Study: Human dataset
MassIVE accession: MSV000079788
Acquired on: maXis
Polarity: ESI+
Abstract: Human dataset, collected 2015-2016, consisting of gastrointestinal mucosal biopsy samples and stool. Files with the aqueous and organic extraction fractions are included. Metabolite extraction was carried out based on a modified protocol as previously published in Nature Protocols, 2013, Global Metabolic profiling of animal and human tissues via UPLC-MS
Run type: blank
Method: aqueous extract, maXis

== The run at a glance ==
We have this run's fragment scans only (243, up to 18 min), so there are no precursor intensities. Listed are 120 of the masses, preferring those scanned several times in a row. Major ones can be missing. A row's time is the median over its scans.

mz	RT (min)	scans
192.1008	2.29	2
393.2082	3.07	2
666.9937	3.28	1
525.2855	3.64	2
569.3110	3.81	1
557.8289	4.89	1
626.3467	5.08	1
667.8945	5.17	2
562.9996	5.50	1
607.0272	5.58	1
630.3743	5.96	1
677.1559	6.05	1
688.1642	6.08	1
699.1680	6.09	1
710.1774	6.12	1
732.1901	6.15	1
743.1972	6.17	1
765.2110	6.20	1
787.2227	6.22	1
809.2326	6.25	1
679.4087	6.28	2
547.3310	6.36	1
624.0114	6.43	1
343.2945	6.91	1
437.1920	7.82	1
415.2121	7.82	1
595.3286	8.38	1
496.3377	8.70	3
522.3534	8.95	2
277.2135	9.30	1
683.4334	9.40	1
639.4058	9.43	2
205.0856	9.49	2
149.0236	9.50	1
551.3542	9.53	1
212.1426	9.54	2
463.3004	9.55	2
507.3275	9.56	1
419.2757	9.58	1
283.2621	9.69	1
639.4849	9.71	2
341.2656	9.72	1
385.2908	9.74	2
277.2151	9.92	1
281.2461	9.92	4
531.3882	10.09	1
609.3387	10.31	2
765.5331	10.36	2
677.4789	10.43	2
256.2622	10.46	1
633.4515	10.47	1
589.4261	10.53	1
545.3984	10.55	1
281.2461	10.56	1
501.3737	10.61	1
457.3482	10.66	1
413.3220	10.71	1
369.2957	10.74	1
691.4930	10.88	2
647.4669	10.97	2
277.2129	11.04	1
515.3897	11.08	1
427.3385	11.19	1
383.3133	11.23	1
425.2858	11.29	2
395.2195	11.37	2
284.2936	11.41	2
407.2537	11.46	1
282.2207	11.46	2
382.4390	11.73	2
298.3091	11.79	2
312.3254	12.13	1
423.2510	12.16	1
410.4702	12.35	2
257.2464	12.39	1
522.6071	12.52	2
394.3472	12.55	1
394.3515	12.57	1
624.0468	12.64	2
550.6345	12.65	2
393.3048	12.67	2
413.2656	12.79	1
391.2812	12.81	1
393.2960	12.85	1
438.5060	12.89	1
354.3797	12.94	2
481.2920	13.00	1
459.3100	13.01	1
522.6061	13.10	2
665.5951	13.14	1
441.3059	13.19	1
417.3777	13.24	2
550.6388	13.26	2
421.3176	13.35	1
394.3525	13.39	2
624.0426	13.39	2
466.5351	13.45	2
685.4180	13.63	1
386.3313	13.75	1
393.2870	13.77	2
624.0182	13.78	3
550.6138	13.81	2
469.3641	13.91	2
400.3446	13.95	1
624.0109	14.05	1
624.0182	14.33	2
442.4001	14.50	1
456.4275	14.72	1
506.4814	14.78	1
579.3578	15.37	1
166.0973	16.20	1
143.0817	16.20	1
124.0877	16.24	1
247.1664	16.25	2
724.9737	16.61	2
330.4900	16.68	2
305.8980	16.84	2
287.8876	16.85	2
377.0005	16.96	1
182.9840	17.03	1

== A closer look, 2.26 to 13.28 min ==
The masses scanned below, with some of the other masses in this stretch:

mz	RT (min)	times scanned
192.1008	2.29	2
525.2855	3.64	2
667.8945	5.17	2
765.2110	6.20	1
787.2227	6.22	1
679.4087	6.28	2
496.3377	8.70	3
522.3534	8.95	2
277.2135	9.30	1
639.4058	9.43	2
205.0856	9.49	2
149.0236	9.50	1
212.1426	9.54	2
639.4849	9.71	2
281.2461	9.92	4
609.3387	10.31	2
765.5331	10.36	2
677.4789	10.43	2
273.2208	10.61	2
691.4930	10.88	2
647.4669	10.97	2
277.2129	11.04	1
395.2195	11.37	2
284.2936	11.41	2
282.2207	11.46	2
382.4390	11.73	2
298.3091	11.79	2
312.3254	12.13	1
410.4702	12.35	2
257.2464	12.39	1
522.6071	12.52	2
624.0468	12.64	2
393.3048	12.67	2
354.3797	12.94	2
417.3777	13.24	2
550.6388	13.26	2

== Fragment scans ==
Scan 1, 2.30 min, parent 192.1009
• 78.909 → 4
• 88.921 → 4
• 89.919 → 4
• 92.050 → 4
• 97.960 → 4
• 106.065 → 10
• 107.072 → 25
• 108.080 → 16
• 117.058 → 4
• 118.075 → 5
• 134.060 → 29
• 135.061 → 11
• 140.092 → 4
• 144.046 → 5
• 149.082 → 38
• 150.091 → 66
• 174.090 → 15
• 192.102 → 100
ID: Ion formula C11H14NO2+; adduct and structure open. Likely class: Pyridines and derivatives.
Annotated peaks:
  92.050 = C6H6N+
  106.065 = C7H8N+ (loss of C4H6O2)
  108.080 = C7H10N+ (loss of C4H4O2)
  134.060 = C8H8NO+ (loss of C3H6O)
  150.091 = C9H12NO+ (loss of C2H2O)
  174.090 = C11H12NO+ (loss of H2O)
  192.102 = C11H14NO2+ (precursor)

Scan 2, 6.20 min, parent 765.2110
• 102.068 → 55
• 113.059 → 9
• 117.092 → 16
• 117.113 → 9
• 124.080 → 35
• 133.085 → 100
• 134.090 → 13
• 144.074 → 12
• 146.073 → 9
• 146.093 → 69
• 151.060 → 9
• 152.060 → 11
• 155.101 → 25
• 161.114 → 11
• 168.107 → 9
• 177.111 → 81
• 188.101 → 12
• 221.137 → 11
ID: By mass alone: 117.113 C4H13N4+, 117.092 C6H13O2+. No formula scored well. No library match.

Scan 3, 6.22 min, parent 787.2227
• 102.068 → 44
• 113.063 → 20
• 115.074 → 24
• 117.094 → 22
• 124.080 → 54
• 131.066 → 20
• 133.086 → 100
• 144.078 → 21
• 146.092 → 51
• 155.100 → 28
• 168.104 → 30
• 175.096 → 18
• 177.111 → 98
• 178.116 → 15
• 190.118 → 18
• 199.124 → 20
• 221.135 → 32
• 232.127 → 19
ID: No formula scored well. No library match.

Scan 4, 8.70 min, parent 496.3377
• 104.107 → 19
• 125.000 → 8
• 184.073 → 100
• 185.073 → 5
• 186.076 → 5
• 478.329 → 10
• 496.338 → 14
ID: lysophosphatidylcholine; LPC 16:0; C24H50NO7P; [M+H]+. The spectrum gives chain length, not branching or attachment site.
Annotated peaks:
  104.107 = C5H14NO+
  125.000 = C2H6O4P+
  184.073 = C5H15NO4P+
  478.329 = C24H49NO6P+ (loss of H2O)
  496.338 = C24H51NO7P+ (precursor)

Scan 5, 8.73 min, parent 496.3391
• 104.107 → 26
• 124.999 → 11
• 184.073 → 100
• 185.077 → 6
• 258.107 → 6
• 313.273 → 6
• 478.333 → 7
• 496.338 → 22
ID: Lipid: LPC 16:0 (C24H50NO7P, [M+H]+).
Annotated peaks:
  104.107 = C5H14NO+
  124.999 = C2H6O4P+
  184.073 = C5H15NO4P+
  258.107 = C8H21NO6P+
  313.273 = C19H37O3+
  496.338 = C24H51NO7P+ (precursor)

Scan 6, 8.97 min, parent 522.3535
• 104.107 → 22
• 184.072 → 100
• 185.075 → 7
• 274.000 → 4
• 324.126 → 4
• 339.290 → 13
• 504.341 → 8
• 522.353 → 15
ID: LPC 18:1, C26H52NO7P, [M+H]+; lysophosphatidylcholine by its class-specific fragments.
Annotated peaks:
  104.107 = C5H14NO+
  184.072 = C5H15NO4P+
  339.290 = C21H39O3+
  504.341 = C26H51NO6P+ (loss of H2O)
  522.353 = C26H53NO7P+ (precursor)

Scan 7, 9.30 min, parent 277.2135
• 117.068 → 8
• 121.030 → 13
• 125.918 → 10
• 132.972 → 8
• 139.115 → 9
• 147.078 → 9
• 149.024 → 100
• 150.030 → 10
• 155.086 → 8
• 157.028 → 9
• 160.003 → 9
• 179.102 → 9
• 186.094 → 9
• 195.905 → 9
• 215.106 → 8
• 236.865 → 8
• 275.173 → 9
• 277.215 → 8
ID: No formula scored well. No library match.

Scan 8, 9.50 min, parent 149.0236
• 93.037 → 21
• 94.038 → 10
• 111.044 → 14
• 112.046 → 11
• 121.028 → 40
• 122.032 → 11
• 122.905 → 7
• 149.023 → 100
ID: Ion formula C8H5O3+; adduct and structure open. A better scan would help confirm this.

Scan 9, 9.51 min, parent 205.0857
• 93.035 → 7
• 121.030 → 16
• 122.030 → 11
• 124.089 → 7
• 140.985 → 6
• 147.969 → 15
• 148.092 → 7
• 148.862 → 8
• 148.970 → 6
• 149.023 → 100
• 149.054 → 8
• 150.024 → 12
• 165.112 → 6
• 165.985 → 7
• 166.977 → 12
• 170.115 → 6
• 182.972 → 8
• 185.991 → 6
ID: Ion formula C12H13O3+; adduct and structure open.
Annotated peaks:
  149.023 = C8H5O3+ (loss of C4H8)

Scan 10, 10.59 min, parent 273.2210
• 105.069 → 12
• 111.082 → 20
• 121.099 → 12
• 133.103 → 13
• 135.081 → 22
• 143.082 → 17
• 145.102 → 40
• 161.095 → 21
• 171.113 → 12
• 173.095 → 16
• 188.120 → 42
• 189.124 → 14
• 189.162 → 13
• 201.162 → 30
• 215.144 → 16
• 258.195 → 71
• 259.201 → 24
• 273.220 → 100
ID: Ion formula C19H29O+; adduct and structure open.
Annotated peaks:
  105.069 = C8H9+
  135.081 = C9H11O+
  145.102 = C11H13+
  161.095 = C11H13O+
  173.095 = C12H13O+
  189.162 = C14H21+ (loss of C5H8O)
  201.162 = C15H21+ (loss of C4H8O)
  215.144 = C15H19O+ (loss of C4H10)
  273.220 = C19H29O+ (precursor)

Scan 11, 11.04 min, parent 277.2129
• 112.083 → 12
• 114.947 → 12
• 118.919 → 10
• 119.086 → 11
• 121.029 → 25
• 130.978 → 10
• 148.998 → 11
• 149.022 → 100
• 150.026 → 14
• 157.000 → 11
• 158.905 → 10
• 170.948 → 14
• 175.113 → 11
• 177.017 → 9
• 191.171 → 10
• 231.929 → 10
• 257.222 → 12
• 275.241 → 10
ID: No formula scored well. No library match.

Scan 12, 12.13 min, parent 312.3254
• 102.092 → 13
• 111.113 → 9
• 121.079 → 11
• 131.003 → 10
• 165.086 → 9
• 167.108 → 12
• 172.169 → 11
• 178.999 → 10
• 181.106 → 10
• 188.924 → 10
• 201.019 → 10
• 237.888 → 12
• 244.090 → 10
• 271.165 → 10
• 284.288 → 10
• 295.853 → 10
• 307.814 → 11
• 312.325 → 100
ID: Ion formula probably C20H42NO+.

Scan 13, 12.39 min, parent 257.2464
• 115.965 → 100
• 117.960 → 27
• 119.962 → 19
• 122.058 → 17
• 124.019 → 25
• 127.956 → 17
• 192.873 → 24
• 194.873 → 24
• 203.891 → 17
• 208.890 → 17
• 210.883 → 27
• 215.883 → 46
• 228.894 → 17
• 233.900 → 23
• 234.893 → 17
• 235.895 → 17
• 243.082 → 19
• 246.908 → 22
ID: Ion formula probably C16H33O2+. Some main peaks are unassigned, so the spectrum may be mixed.

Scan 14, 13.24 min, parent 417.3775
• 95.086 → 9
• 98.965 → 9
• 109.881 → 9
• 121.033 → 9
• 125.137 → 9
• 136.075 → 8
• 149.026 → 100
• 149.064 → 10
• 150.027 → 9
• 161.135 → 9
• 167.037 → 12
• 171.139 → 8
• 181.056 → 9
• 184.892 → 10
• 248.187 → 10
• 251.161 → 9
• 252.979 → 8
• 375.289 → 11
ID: By mass alone: 171.139 C10H19O2+, 95.086 C7H11+. No formula scored well. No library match.

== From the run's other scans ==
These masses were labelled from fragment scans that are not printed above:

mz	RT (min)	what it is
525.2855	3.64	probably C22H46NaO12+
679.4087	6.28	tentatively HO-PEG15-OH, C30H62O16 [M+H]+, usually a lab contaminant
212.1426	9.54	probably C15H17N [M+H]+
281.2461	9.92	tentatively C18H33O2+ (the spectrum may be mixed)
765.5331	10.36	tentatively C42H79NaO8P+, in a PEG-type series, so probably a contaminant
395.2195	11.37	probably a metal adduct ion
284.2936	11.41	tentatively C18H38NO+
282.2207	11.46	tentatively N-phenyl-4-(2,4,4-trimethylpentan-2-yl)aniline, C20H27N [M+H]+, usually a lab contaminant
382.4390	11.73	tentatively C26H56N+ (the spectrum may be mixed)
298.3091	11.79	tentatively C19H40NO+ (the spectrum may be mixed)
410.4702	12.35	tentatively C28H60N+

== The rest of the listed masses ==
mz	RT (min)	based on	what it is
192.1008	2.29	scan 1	C11H14NO2+
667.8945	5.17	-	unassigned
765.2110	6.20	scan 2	unassigned
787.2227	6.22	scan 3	unassigned
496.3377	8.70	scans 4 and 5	LPC 16:0, C24H50NO7P [M+H]+
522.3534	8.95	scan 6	LPC 18:1, C26H52NO7P [M+H]+
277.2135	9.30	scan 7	unassigned
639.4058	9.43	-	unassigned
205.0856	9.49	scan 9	C12H13O3+
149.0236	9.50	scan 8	probably C8H5O3+
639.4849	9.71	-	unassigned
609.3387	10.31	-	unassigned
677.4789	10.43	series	probably an ethoxylated polymer, in a series with steps of C2H4O
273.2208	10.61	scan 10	C19H29O+
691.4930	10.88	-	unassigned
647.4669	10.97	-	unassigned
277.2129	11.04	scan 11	unassigned
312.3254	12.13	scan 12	tentatively C20H42NO+
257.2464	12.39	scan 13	tentatively C16H33O2+ (the spectrum may be mixed)
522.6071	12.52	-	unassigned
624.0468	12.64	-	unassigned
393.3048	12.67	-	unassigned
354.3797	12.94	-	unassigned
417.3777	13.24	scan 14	unassigned
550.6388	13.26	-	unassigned